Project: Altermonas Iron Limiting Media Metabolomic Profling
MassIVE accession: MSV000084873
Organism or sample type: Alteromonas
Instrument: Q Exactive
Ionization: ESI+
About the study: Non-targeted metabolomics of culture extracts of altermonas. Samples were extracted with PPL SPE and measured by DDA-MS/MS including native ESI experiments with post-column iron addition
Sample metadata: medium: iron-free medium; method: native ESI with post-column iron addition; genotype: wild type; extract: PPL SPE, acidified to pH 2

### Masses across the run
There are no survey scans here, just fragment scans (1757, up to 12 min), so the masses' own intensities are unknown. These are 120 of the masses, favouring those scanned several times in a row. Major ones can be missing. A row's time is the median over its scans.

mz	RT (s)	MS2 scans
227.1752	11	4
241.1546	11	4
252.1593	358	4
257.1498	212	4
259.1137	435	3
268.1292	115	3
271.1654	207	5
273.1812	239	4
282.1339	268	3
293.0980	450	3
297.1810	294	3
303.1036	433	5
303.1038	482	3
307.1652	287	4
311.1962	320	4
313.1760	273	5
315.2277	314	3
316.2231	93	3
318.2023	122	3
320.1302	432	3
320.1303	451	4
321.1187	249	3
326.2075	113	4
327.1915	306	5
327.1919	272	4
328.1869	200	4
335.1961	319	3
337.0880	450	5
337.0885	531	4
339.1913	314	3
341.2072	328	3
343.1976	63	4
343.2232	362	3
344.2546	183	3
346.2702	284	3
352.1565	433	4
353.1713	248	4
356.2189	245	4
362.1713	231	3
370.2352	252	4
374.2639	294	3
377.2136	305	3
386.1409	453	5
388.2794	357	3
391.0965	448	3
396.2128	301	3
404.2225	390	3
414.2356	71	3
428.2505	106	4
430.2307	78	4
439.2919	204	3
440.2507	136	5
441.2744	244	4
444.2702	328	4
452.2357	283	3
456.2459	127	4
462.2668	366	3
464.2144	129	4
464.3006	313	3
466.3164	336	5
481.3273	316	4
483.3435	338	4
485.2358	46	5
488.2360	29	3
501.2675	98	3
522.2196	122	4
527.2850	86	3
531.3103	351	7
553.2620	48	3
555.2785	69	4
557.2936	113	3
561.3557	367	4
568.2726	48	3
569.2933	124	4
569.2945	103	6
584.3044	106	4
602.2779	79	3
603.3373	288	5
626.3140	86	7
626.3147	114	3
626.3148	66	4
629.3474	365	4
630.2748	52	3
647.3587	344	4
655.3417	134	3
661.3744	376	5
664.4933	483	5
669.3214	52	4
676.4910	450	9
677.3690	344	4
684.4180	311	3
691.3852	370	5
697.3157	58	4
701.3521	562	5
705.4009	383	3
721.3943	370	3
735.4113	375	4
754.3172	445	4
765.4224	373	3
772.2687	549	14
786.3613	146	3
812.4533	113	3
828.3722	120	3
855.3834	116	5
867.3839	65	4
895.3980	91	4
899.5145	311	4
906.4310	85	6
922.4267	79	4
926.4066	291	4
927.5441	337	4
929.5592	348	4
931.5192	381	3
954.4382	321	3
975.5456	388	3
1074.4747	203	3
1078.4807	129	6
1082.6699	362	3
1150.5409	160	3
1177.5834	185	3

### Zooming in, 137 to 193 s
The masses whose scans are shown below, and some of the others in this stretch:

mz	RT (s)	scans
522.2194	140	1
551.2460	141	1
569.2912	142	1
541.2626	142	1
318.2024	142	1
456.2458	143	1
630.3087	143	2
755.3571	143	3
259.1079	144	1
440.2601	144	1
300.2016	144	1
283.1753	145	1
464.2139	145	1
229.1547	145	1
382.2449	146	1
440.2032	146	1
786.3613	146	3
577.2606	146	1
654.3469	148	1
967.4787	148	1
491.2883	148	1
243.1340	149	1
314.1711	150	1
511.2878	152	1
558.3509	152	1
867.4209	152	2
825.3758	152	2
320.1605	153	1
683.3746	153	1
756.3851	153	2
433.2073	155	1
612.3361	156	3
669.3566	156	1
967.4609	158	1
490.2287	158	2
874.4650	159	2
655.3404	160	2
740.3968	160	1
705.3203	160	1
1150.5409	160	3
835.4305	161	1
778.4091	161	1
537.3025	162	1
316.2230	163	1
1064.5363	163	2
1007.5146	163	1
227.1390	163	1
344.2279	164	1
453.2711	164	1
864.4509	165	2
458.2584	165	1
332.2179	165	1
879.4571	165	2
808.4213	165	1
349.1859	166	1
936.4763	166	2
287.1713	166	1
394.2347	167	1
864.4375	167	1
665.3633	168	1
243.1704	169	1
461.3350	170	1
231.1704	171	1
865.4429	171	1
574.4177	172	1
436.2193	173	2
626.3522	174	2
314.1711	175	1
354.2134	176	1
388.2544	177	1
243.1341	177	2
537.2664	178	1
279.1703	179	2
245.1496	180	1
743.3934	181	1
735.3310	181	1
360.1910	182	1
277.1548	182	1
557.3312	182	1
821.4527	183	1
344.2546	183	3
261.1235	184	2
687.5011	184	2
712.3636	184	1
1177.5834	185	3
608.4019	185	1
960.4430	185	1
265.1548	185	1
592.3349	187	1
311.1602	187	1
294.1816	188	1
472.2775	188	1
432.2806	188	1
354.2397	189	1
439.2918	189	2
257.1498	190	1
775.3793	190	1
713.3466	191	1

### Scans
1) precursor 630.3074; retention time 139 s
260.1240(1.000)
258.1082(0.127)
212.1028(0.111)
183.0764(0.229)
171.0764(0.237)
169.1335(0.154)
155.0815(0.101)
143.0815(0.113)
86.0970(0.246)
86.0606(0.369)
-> C26H44N7O11+; most likely C26H43N7O11 as [M+H]+. No structure assigned. (p = 0.79).
Peaks: 86.0606 C4H8NO+; 86.0970 C5H12N+; 143.0815 C6H11N2O2+; 155.0815 C7H11N2O2+; 169.1335 C9H17N2O+; 171.0764 C7H11N2O3+; 183.0764 C8H11N2O3+; 212.1028 C9H14N3O3+; 258.1082 C10H16N3O5+; 260.1240 C10H18N3O5+

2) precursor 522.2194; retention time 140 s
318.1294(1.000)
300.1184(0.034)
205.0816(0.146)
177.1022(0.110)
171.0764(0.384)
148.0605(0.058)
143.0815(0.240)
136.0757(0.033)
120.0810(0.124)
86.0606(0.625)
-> C23H32N5O9+; most likely C23H31N5O9 as [M+H]+. No structure assigned. (p = 0.99).
Chance of each structure for C23H31N5O9 [M+H]+: 20% NCC(=O)NC(Cc1ccccc1)C(=O)N1CC(O)CC1C(=O)NCC(=O)NC(CCC(=O)O)C(=O)O (in silico); 80% not listed
Peaks: 86.0606 C4H8NO+; 120.0810 C8H10N+; 143.0815 C6H11N2O2+; 148.0605 C5H10NO4+; 171.0764 C7H11N2O3+; 177.1022 C10H13N2O+; 205.0816 C7H13N2O5+; 318.1294 C12H20N3O7+

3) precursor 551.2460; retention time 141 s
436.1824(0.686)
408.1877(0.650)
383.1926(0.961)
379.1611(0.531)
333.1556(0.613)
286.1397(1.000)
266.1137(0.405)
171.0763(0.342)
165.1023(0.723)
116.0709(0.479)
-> C24H35N6O9+; most likely C24H34N6O9 as [M+H]+. No structure assigned. (p = 0.99).
Chance of each structure for C24H34N6O9 [M+H]+: 22% O=C1CCC(C(=O)NCC(=O)N2CCCC2C(=O)N2CC(O)CC2C(=O)NCC(=O)N2CCCC2C(=O)O)N1 (in silico); 78% not listed
Peaks: 116.0709 C5H10NO2+; 165.1023 C9H13N2O+; 171.0763 C7H11N2O3+; 266.1137 C12H16N3O4+; 286.1397 C12H20N3O5+; 379.1611 C17H23N4O6+ (loss of C7H12N2O3); 383.1926 C17H27N4O6+ (loss of C7H8N2O3); 408.1877 C18H26N5O6+ (loss of C6H9NO3); 436.1824 C19H26N5O7+ (loss of C5H9NO2)

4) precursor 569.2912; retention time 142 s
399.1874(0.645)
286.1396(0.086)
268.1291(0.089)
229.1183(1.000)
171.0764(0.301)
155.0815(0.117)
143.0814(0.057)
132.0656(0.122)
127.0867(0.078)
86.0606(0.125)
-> C25H41N6O9+; most likely C25H40N6O9 as [M+H]+. No structure assigned. (p = 0.91).
Chance of each structure for C25H40N6O9 [M+H]+: 8% CC(C)CC(NC(=O)CN)C(=O)N1CC(O)CC1C(=O)NCC(=O)N1CCCC1C(=O)N1CC(O)CC1C(=O)O (in silico); 3% CCC(C)C(NC(=O)CN)C(=O)N1CC(O)CC1C(=O)NCC(=O)N1CCCC1C(=O)N1CC(O)CC1C(=O)O (in silico); 89% not listed
Peaks: 86.0606 C4H8NO+; 127.0867 C6H11N2O+; 132.0656 C5H10NO3+; 143.0814 C6H11N2O2+; 155.0815 C7H11N2O2+; 171.0764 C7H11N2O3+; 229.1183 C10H17N2O4+; 268.1291 C12H18N3O4+; 286.1396 C12H20N3O5+; 399.1874 C17H27N4O7+ (loss of C8H14N2O2)

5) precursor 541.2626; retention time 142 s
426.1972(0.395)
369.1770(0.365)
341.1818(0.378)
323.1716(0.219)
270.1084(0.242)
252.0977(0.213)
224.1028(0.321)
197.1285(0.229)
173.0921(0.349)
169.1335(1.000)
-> C23H37N6O9+; most likely C23H36N6O9 as [M+H]+. No structure assigned. (p = 0.99).
Peaks: 169.1335 C9H17N2O+; 173.0921 C7H13N2O3+; 197.1285 C10H17N2O2+; 224.1028 C10H14N3O3+; 252.0977 C11H14N3O4+; 270.1084 C11H16N3O5+; 369.1770 C16H25N4O6+ (loss of C7H12N2O3); 426.1972 C18H28N5O7+ (loss of C5H9NO2)

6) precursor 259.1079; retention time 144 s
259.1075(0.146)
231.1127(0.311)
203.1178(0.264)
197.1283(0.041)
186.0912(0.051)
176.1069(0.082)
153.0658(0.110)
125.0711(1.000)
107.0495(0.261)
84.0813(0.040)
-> Tentatively O=C1NC(Cc2ccc(O)cc2)C(=O)N2CCC=C12 (C14H14N2O3, [M+H]+). (p = 0.61). Class: Carboxylic acids and derivatives.
Chance of each structure for C14H14N2O3 [M+H]+: 61% O=C1NC(Cc2ccc(O)cc2)C(=O)N2CCC=C12; 39% not listed
Peaks: 107.0495 C7H7O+ (loss of C7H8N2O2); 125.0711 C6H9N2O+ (loss of C8H6O2); 153.0658 C7H9N2O2+ (loss of C7H6O); 176.1069 C11H14NO+ (loss of C3HNO2); 186.0912 C12H12NO+ (loss of C2H3NO2); 203.1178 C12H15N2O+ (loss of C2O2); 231.1127 C13H15N2O2+ (loss of CO); 259.1075 C14H15N2O3+ precursor

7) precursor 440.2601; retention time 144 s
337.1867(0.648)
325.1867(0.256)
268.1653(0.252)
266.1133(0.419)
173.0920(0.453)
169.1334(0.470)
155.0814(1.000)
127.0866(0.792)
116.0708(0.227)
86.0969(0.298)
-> Low-mass fragments fit 173.0920 C7H13N2O3+, 127.0866 C6H11N2O+, 116.0708 C5H10NO2+, 86.0969 C5H12N+.

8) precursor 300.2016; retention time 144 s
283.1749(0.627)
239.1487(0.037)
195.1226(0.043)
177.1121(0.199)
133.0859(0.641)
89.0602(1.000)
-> C12H26O7, seen as [M+NH4]+; assigned to Hexaethylene glycol, OCCOCCOCCOCCOCCOCCO. (p = 0.95).
Chance of each structure for C12H26O7 [M+NH4]+: 95% Hexaethylene glycol, OCCOCCOCCOCCOCCOCCO; 5% not listed
Peaks: 89.0602 C4H9O2+ (*CCOCCO); 133.0859 C6H13O3+ (*CCOCCOCCO); 195.1226 C8H19O5+ (*OCCOCCOCCOCCO); 283.1749 C12H27O7+ (loss of NH3)

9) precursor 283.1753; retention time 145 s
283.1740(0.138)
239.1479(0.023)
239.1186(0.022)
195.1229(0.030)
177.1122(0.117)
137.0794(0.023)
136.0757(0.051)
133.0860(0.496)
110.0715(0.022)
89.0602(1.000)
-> Comes out with scan 8, and together they fit one molecule, C12H26O7, as [M+NH4]+ there and [M+H]+ here. [M+H]+ of Hexaethylene glycol (C12H26O7); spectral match. OCCOCCOCCOCCOCCOCCO.
Peaks: 89.0602 C4H9O2+ (*CCOCCO); 133.0860 C6H13O3+ (*CCOCCOCCO); 177.1122 C8H17O4+ (*CCOCCOCCOCCO); 195.1229 C8H19O5+ (*OCCOCCOCCOCCO); 239.1479 C10H23O6+ (loss of C2H4O); 283.1740 C12H27O7+ precursor

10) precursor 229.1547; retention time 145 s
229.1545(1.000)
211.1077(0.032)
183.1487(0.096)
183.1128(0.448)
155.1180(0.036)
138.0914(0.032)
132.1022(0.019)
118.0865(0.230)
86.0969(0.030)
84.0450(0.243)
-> Best ion formula, uncertain: C11H21N2O3+. (p = 0.83). Class: Carboxylic acids and derivatives.
Peaks: 84.0450 C4H6NO+ (loss of C7H15NO2); 86.0969 C5H12N+ (loss of C6H9NO3); 118.0865 C5H12NO2+ (loss of C6H9NO); 132.1022 C6H14NO2+ (loss of C5H7NO); 138.0914 C8H12NO+ (loss of C3H9NO2); 155.1180 C8H15N2O+ (loss of C3H6O2); 183.1128 C9H15N2O2+ (loss of C2H6O); 183.1487 C10H19N2O+ (loss of CH2O2); 229.1545 C11H21N2O3+ precursor

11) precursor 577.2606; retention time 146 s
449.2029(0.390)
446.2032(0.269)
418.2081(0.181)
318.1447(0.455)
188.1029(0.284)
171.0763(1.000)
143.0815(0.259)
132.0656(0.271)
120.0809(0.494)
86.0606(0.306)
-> C26H37N6O9+; most likely C26H36N6O9 as [M+H]+. No structure assigned. (p = 0.99).
Peaks: 86.0606 C4H8NO+; 120.0809 C8H10N+; 132.0656 C5H10NO3+; 143.0815 C6H11N2O2+; 171.0763 C7H11N2O3+; 188.1029 C7H14N3O3+; 318.1447 C16H20N3O4+; 446.2032 C21H28N5O6+ (loss of C5H9NO3); 449.2029 C21H29N4O7+ (loss of C5H8N2O2)

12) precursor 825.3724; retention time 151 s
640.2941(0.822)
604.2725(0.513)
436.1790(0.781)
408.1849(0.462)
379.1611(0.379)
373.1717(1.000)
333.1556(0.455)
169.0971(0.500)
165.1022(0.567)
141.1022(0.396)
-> Unassigned.

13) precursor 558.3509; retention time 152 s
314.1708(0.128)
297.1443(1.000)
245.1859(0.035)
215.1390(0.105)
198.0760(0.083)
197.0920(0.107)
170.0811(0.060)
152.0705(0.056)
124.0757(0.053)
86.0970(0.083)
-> Low-mass fragments fit 124.0757 C7H10NO+, 86.0970 C5H12N+.

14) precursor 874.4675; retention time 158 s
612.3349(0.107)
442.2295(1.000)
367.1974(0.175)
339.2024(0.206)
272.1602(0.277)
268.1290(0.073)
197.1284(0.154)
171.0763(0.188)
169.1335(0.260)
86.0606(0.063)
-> Low-mass fragments fit 171.0763 C7H11N2O3+, 86.0606 C4H8NO+.

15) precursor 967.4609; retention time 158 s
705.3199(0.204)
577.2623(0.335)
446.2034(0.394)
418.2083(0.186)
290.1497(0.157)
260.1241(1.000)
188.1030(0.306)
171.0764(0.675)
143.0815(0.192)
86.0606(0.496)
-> Low-mass fragments fit 171.0764 C7H11N2O3+, 143.0815 C6H11N2O2+, 86.0606 C4H8NO+.

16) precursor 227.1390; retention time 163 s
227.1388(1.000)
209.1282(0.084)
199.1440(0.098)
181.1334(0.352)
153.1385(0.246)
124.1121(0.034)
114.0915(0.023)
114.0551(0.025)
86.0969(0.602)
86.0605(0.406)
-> Ion formula C11H19N2O3+; adduct and structure open. (p = 1.00).
Peaks: 86.0605 C4H8NO+ (loss of C7H11NO2); 86.0969 C5H12N+ (loss of C6H7NO3); 114.0551 C5H8NO2+ (loss of C6H11NO); 124.1121 C8H14N+ (loss of C3H5NO3); 153.1385 C9H17N2+ (loss of C2H2O3); 181.1334 C10H17N2O+ (loss of CH2O2); 199.1440 C10H19N2O2+ (loss of CO); 209.1282 C11H17N2O2+ (loss of H2O); 227.1388 C11H19N2O3+ precursor

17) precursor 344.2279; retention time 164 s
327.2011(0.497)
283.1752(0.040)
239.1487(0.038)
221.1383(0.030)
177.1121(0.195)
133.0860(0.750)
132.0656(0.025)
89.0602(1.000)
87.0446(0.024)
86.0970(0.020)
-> C14H30O8, seen as [M+NH4]+; assigned to heptaethylene glycol, OCCOCCOCCOCCOCCOCCOCCO. (p = 0.96). Class: Organooxygen compounds.
Chance of each structure for C14H30O8 [M+NH4]+: 96% heptaethylene glycol, OCCOCCOCCOCCOCCOCCOCCO; 4% not listed
Peaks: 89.0602 C4H9O2+ (*CCOCCO); 133.0860 C6H13O3+ (*CCOCCOCCO); 177.1121 C8H17O4+ (*CCOCCOCCOCCO); 327.2011 C14H31O8+ (loss of NH3)

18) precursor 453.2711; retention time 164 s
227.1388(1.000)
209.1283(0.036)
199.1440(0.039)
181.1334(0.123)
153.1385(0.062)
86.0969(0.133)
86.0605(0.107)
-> Ion formula C22H37N4O6+; adduct and structure open. (p = 1.00).
Peaks: 86.0605 C4H8NO+; 86.0969 C5H12N+; 153.1385 C9H17N2+; 181.1334 C10H17N2O+; 227.1388 C11H19N2O3+

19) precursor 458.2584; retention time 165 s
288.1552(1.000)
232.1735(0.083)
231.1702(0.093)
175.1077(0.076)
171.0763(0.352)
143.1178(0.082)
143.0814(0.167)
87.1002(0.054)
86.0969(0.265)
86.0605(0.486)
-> C20H36N5O7+; most likely C20H35N5O7 as [M+H]+. No structure assigned. (p = 1.00).
Peaks: 86.0605 C4H8NO+; 86.0969 C5H12N+; 143.0814 C6H11N2O2+; 143.1178 C7H15N2O+; 171.0763 C7H11N2O3+; 175.1077 C7H15N2O3+; 231.1702 C11H23N2O3+; 288.1552 C12H22N3O5+ (loss of C8H14N2O2)

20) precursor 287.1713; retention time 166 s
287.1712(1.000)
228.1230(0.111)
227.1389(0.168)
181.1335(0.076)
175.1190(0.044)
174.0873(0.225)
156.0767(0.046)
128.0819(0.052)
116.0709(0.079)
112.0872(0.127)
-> C12H23N4O4+; most likely C12H22N4O4 as [M+H]+. No structure assigned. (p = 0.97).
Peaks: 112.0872 C5H10N3+ (loss of C7H13NO4); 116.0709 C5H10NO2+ (loss of C7H13N3O2); 128.0819 C5H10N3O+ (loss of C7H13NO3); 156.0767 C6H10N3O2+ (loss of C6H13NO2); 174.0873 C6H12N3O3+ (loss of C6H11NO); 175.1190 C6H15N4O2+ (loss of C6H8O2); 181.1335 C10H17N2O+ (loss of C2H6N2O3); 227.1389 C11H19N2O3+ (loss of CH4N2O); 228.1230 C11H18NO4+ (loss of CH5N3); 287.1712 C12H23N4O4+ precursor

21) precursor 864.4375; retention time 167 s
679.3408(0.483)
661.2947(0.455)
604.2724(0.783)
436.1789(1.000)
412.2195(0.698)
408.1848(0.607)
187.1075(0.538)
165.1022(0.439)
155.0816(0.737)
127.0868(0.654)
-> Low-mass fragments fit 155.0816 C7H11N2O2+, 127.0868 C6H11N2O+.

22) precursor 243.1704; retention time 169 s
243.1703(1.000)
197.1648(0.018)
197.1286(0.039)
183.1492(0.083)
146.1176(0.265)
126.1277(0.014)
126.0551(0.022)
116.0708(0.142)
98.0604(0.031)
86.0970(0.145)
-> C12H23N2O3+; most likely C12H22N2O3 as [M+H]+. No structure assigned. (p = 0.87).
Peaks: 86.0970 C5H12N+ (loss of C7H11NO3); 98.0604 C5H8NO+ (loss of C7H15NO2); 116.0708 C5H10NO2+ (loss of C7H13NO); 126.0551 C6H8NO2+ (loss of C6H15NO); 126.1277 C8H16N+ (loss of C4H7NO3); 146.1176 C7H16NO2+ (loss of C5H7NO); 183.1492 C10H19N2O+ (loss of C2H4O2); 197.1286 C10H17N2O2+ (loss of C2H6O); 197.1648 C11H21N2O+ (loss of CH2O2); 243.1703 C12H23N2O3+ precursor

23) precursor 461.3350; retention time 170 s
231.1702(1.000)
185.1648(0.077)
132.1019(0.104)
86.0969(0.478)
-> Ion formula C22H45N4O6+; adduct and structure open. (p = 1.00). Class: Carboxylic acids and derivatives.
Peaks: 86.0969 C5H12N+; 132.1019 C6H14NO2+; 185.1648 C10H21N2O+; 231.1702 C11H23N2O3+

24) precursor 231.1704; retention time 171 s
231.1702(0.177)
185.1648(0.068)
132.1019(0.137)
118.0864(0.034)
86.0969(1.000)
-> Ion formula C11H23N2O3+; adduct and structure open. (p = 1.00).
Peaks: 86.0969 C5H12N+ (loss of C6H11NO3); 132.1019 C6H14NO2+ (loss of C5H9NO); 185.1648 C10H21N2O+ (loss of CH2O2); 231.1702 C11H23N2O3+ precursor

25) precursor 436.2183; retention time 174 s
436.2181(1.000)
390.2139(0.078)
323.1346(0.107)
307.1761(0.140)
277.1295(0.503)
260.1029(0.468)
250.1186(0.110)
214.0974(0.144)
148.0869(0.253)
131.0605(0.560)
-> C20H30N5O6+; most likely C20H29N5O6 as [M+H]+. No structure assigned. (p = 0.96).
Peaks: 131.0605 C8H7N2+; 148.0869 C8H10N3+; 214.0974 C12H12N3O+; 250.1186 C12H16N3O3+ (loss of C8H14N2O3); 260.1029 C13H14N3O3+ (loss of C7H16N2O3); 277.1295 C13H17N4O3+ (loss of C7H13NO3); 307.1761 C15H23N4O3+ (loss of C5H7NO3); 323.1346 C14H19N4O5+ (loss of C6H11NO); 390.2139 C19H28N5O4+ (loss of CH2O2); 436.2181 C20H30N5O6+ precursor

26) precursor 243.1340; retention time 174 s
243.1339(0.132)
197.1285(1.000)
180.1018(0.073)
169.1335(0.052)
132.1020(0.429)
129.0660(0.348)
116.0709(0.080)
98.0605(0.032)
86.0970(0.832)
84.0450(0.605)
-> Level 3: related to the [M+H]+ ion of Pyroglutamylvaline, CC(C)C(NC(=O)C1CCC(=O)N1)C(=O)O, with +CH2 (+14.0157 Da). 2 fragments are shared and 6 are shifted. Formula C11H18N2O4, [M+H]+. Most simply one more CH2 (methylated form or homolog), position undetermined. The scaffold is a hypothesis.
Peaks: 84.0450 C4H6NO+ (loss of C7H13NO3); 86.0970 C5H12N+ (loss of C6H7NO4); 98.0605 C5H8NO+ (loss of C6H11NO3); 116.0709 C5H10NO2+ (loss of C6H9NO2); 129.0660 C5H9N2O2+ (loss of C6H10O2); 132.1020 C6H14NO2+ (loss of C5H5NO2); 169.1335 C9H17N2O+ (loss of C2H2O3); 197.1285 C10H17N2O2+ (loss of CH2O2); 243.1339 C11H19N2O4+ precursor

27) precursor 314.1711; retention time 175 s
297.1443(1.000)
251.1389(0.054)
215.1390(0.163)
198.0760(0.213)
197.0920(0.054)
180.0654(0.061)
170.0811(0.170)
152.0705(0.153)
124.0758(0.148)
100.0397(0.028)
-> C14H24N3O5+; most likely C14H23N3O5 as [M+H]+. No structure assigned. (p = 0.86).
Chance of each structure for C14H23N3O5 [M+H]+: 16% CC(C)C(NC(=O)C1CCCN1C(=O)CCC(N)=O)C(=O)O (in silico); 84% not listed
Peaks: 124.0758 C7H10NO+ (loss of C7H14N2O4); 152.0705 C8H10NO2+ (loss of C6H14N2O3); 170.0811 C8H12NO3+ (loss of C6H12N2O2); 180.0654 C9H10NO3+ (loss of C5H14N2O2); 197.0920 C9H13N2O3+ (loss of C5H11NO2); 198.0760 C9H12NO4+ (loss of C5H12N2O); 215.1390 C10H19N2O3+ (loss of C4H5NO2); 251.1389 C13H19N2O3+ (loss of CH5NO2); 297.1443 C14H21N2O5+ (loss of NH3)

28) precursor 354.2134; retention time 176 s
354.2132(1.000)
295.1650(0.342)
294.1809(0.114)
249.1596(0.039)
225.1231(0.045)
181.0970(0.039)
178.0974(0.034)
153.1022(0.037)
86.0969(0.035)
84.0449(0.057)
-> C16H28N5O4+; most likely C16H27N5O4 as [M+H]+. No structure assigned. (p = 0.87).
Peaks: 84.0449 C4H6NO+; 86.0969 C5H12N+; 153.1022 C8H13N2O+; 178.0974 C9H12N3O+ (loss of C7H16N2O3); 181.0970 C9H13N2O2+ (loss of C7H15N3O2); 225.1231 C11H17N2O3+ (loss of C5H11N3O); 249.1596 C14H21N2O2+ (loss of C2H7N3O2); 294.1809 C15H24N3O3+ (loss of CH4N2O); 295.1650 C15H23N2O4+ (loss of CH5N3); 354.2132 C16H28N5O4+ precursor

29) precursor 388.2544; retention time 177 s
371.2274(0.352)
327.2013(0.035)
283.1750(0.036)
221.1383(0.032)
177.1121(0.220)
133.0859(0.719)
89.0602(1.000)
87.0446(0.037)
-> C16H34O9, seen as [M+NH4]+; assigned to Octaethylene glycol, OCCOCCOCCOCCOCCOCCOCCOCCO. (p = 0.92).
Chance of each structure for C16H34O9 [M+NH4]+: 92% Octaethylene glycol, OCCOCCOCCOCCOCCOCCOCCOCCO; 8% not listed
Peaks: 89.0602 C4H9O2+ (*CCOCCO); 133.0859 C6H13O3+ (*CCOCCOCCO); 177.1121 C8H17O4+ (*CCOCCOCCOCCO); 371.2274 C16H35O9+ (loss of NH3)

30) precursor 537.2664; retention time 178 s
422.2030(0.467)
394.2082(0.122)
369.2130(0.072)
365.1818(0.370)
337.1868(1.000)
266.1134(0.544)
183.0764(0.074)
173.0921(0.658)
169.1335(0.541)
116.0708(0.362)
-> C24H37N6O8+; most likely C24H36N6O8 as [M+H]+. No structure assigned. (p = 0.97).
Chance of each structure for C24H36N6O8 [M+H]+: 15% CC(C)C(NC(=O)C1CCCN1C(=O)CNC(=O)C1CCC(=O)N1)C(=O)NCC(=O)N1CCCC1C(=O)O (in silico); 85% not listed
Peaks: 116.0708 C5H10NO2+; 169.1335 C9H17N2O+; 173.0921 C7H13N2O3+; 183.0764 C8H11N2O3+; 266.1134 C12H16N3O4+; 365.1818 C17H25N4O5+ (loss of C7H12N2O3); 369.2130 C17H29N4O5+ (loss of C7H8N2O3); 394.2082 C18H28N5O5+ (loss of C6H9NO3); 422.2030 C19H28N5O6+ (loss of C5H9NO2)

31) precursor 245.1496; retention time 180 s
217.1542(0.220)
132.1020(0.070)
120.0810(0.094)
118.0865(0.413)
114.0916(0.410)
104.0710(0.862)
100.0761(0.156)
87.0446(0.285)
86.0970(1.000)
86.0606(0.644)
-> C11H21N2O4+; most likely C11H20N2O4 as [M+H]+. No structure assigned. (p = 0.98).
Chance of each structure for C11H20N2O4 [M+H]+: 8% CCC(C)C(NC=O)C(=O)NCCCC(=O)O (in silico); 7% CC(C)CC(NC=O)C(=O)NCCCC(=O)O (in silico); 85% not listed
Peaks: 86.0606 C4H8NO+ (loss of C7H13NO3); 86.0970 C5H12N+ (loss of C6H9NO4); 87.0446 C4H7O2+ (loss of C7H14N2O2); 100.0761 C5H10NO+ (loss of C6H11NO3); 104.0710 C4H10NO2+ (loss of C7H11NO2); 114.0916 C6H12NO+ (loss of C5H9NO3); 118.0865 C5H12NO2+ (loss of C6H9NO2); 120.0810 C8H10N+; 132.1020 C6H14NO2+ (loss of C5H7NO2); 217.1542 C10H21N2O3+ (loss of CO)

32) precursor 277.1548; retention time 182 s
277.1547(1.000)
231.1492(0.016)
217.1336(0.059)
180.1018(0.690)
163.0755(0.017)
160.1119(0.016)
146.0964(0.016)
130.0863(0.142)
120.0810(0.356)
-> [M+H]+ of C15H20N2O3; a weak lead is COC(=O)C(Cc1ccccc1)NC(=O)C1CCCN1 or something close to it. (p = 0.68).
Peaks: 120.0810 C8H10N+ (loss of C7H11NO3); 130.0863 C6H12NO2+ (loss of C9H9NO); 180.1018 C10H14NO2+ (loss of C5H7NO); 217.1336 C13H17N2O+ (loss of C2H4O2); 277.1547 C15H21N2O3+ precursor

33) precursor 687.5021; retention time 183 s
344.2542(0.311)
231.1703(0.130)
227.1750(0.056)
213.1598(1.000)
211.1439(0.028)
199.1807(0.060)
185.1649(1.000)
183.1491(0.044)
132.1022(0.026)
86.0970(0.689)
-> Ion formula C34H67N6O8+; adduct and structure open. (p = 0.98).
Peaks: 86.0970 C5H12N+; 183.1491 C10H19N2O+; 185.1649 C10H21N2O+; 199.1807 C11H23N2O+; 213.1598 C11H21N2O2+; 227.1750 C12H23N2O2+; 231.1703 C11H23N2O3+; 344.2542 C17H34N3O4+

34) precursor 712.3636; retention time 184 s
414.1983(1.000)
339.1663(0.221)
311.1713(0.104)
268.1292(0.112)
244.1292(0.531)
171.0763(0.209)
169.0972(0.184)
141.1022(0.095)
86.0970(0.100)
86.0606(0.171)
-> Low-mass fragments fit 171.0763 C7H11N2O3+, 86.0970 C5H12N+, 86.0606 C4H8NO+.

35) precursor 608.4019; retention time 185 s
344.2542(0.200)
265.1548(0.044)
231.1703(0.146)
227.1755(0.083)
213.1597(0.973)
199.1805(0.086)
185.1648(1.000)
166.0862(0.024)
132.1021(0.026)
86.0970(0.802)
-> Low-mass fragments fit 86.0970 C5H12N+.

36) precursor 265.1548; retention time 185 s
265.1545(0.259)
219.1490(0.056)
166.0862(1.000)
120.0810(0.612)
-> Ion formula C14H21N2O3+; adduct and structure open. (p = 1.00).
Peaks: 120.0810 C8H10N+ (loss of C6H11NO3); 166.0862 C9H12NO2+ (loss of C5H9NO); 219.1490 C13H19N2O+ (loss of CH2O2); 265.1545 C14H21N2O3+ precursor

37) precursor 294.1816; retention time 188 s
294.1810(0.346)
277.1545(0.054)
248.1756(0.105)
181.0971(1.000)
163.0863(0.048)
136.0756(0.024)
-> C15H24N3O3+; most likely C15H23N3O3 as [M+H]+. No structure assigned. (p = 0.86).
Peaks: 163.0863 C9H11N2O+ (loss of C6H13NO2); 181.0971 C9H13N2O2+ (loss of C6H11NO); 248.1756 C14H22N3O+ (loss of CH2O2); 277.1545 C15H21N2O3+ (loss of NH3); 294.1810 C15H24N3O3+ precursor

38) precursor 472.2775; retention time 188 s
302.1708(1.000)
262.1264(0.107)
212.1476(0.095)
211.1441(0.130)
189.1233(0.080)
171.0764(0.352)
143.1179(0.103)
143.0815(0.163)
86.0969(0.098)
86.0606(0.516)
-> C21H38N5O7+; most likely C21H37N5O7 as [M+H]+. No structure assigned. (p = 0.95). Class: Carboxylic acids and derivatives.
Peaks: 86.0606 C4H8NO+; 86.0969 C5H12N+; 143.0815 C6H11N2O2+; 143.1179 C7H15N2O+; 171.0764 C7H11N2O3+; 189.1233 C8H17N2O3+; 211.1441 C11H19N2O2+; 302.1708 C13H24N3O5+ (loss of C8H14N2O2)

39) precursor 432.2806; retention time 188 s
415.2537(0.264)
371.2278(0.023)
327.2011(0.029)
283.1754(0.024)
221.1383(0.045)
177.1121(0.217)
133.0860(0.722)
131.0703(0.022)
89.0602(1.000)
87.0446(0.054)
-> [M+NH4]+ of C18H38O10, probably Nonaethylene glycol, OCCOCCOCCOCCOCCOCCOCCOCCOCCO. (p = 0.88).
Chance of each structure for C18H38O10 [M+NH4]+: 88% Nonaethylene glycol, OCCOCCOCCOCCOCCOCCOCCOCCOCCO; 12% not listed
Peaks: 87.0446 C4H7O2+; 89.0602 C4H9O2+ (*CCOCCO); 133.0860 C6H13O3+ (*CCOCCOCCO); 177.1121 C8H17O4+ (*CCOCCOCCOCCO); 221.1383 C10H21O5+ (*CCOCCOCCOCCOCCO); 415.2537 C18H39O10+ (loss of NH3)

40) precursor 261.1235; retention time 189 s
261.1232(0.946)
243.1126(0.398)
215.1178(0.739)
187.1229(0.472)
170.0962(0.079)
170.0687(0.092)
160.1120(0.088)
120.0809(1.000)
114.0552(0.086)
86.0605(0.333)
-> Tentative: cyclo(-L-Phe-D-6-Hyp) (C14H16N2O3, [M+H]+), O=C1C(Cc2ccccc2)NC(=O)C2(O)CCCN12, or a close isomer.
Peaks: 86.0605 C4H8NO+ (loss of C10H9NO2); 120.0809 C8H10N+ (loss of C6H7NO3); 187.1229 C12H15N2+ (loss of C2H2O3); 215.1178 C13H15N2O+ (loss of CH2O2); 243.1126 C14H15N2O2+ (loss of H2O); 261.1232 C14H17N2O3+ precursor

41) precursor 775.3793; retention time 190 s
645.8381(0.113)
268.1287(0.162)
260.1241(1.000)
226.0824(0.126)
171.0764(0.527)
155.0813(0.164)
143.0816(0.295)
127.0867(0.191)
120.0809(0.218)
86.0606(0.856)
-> Low-mass fragments fit 171.0764 C7H11N2O3+, 143.0816 C6H11N2O2+, 127.0867 C6H11N2O+, 120.0809 C8H10N+, 86.0606 C4H8NO+.

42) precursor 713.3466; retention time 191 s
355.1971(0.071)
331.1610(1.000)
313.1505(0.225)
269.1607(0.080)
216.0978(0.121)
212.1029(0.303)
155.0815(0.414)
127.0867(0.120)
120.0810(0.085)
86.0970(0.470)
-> Low-mass fragments fit 127.0867 C6H11N2O+, 120.0810 C8H10N+, 86.0970 C5H12N+.

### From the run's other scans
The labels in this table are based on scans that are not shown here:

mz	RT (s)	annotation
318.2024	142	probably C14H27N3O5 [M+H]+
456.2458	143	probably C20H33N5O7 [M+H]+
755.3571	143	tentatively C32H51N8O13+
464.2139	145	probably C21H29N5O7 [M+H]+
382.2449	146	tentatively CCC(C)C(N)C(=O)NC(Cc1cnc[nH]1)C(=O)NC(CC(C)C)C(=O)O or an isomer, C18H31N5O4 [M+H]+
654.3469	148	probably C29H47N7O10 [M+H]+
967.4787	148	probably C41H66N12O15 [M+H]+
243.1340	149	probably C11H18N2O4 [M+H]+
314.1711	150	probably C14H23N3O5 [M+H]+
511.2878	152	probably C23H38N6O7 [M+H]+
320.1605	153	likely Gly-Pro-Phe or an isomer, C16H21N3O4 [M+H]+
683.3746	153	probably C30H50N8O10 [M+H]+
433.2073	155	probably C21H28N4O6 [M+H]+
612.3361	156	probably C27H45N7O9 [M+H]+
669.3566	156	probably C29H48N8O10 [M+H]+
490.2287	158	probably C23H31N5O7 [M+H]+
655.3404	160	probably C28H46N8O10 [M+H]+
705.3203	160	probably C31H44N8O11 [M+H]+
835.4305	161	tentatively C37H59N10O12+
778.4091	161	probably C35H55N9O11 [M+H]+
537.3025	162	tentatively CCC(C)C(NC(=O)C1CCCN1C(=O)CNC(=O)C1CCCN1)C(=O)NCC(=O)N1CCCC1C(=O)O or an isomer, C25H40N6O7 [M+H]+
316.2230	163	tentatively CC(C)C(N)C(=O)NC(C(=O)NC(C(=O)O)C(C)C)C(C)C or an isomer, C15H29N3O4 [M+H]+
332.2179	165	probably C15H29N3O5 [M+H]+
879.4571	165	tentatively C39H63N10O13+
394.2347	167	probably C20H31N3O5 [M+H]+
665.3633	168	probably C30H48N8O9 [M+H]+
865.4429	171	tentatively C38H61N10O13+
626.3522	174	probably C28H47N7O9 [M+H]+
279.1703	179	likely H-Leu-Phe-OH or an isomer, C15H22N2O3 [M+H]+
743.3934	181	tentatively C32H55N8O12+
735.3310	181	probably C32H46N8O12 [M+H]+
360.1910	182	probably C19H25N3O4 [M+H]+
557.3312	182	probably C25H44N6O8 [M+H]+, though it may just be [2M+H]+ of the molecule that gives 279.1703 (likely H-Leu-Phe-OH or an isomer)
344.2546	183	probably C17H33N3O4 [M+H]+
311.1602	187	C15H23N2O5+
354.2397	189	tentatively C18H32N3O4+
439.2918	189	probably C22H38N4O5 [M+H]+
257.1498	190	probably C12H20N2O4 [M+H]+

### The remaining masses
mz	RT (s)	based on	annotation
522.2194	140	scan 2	probably C23H31N5O9 [M+H]+
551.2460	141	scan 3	probably C24H34N6O9 [M+H]+
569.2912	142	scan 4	probably C25H40N6O9 [M+H]+
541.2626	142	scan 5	probably C23H36N6O9 [M+H]+
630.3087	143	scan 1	probably C26H43N7O11 [M+H]+
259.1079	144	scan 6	tentatively O=C1NC(Cc2ccc(O)cc2)C(=O)N2CCC=C12, C14H14N2O3 [M+H]+
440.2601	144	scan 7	not assigned
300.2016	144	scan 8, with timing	probably [M+NH4]+ of the molecule that gives 283.1753 (putatively Hexaethylene glycol), usually a lab contaminant
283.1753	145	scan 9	putatively Hexaethylene glycol, C12H26O7 [M+H]+, usually a lab contaminant
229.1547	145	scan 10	tentatively C11H21N2O3+
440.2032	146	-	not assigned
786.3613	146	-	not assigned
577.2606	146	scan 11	probably C26H36N6O9 [M+H]+
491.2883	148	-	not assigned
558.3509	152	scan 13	not assigned
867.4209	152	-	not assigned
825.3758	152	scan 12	not assigned
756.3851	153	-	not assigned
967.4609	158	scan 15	not assigned
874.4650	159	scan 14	not assigned
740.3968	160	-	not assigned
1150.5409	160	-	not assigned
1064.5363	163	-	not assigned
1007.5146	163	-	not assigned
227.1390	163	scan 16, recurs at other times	C11H19N2O3+ (perhaps background, or a peak's tail)
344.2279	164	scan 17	heptaethylene glycol, C14H30O8 [M+NH4]+, usually a lab contaminant
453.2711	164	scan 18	C22H37N4O6+
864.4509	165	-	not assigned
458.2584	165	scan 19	probably C20H35N5O7 [M+H]+
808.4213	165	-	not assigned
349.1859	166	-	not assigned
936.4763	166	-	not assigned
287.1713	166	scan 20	probably C12H22N4O4 [M+H]+
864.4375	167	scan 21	not assigned
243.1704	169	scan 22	probably C12H22N2O3 [M+H]+
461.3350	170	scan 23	C22H45N4O6+
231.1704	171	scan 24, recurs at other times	C11H23N2O3+ (perhaps background, or a peak's tail)
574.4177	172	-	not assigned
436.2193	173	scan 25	probably C20H29N5O6 [M+H]+
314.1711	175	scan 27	probably C14H23N3O5 [M+H]+
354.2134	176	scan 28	probably C16H27N5O4 [M+H]+
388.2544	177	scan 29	Octaethylene glycol, C16H34O9 [M+NH4]+, usually a lab contaminant
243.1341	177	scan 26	probably C11H18N2O4 [M+H]+
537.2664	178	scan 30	probably C24H36N6O8 [M+H]+
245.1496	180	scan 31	probably C11H20N2O4 [M+H]+
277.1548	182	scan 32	tentatively COC(=O)C(Cc1ccccc1)NC(=O)C1CCCN1 or an isomer, C15H20N2O3 [M+H]+
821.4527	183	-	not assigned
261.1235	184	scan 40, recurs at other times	tentatively cyclo(-L-Phe-D-6-Hyp) or an isomer, C14H16N2O3 [M+H]+ (perhaps background, or a peak's tail)
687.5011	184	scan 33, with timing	probably [2M+H]+ of the molecule that gives 344.2546 (C17H33N3O4)
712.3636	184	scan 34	not assigned
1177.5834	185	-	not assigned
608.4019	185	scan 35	not assigned
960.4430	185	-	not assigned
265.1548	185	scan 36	C14H21N2O3+
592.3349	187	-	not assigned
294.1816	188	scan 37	probably C15H23N3O3 [M+H]+
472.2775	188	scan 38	probably C21H37N5O7 [M+H]+
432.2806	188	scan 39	likely Nonaethylene glycol, C18H38O10 [M+NH4]+, usually a lab contaminant
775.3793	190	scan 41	not assigned
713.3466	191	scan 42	not assigned

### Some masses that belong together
- At 145 s, 2 masses probably come from one molecule, putatively Hexaethylene glycol (C12H26O7), usually a lab contaminant: 283.1753 [M+H]+ and 300.2016 [M+NH4]+.
- At 183 s, 2 masses probably come from one molecule, C17H33N3O4: 344.2546 [M+H]+ and 687.5011 [2M+H]+.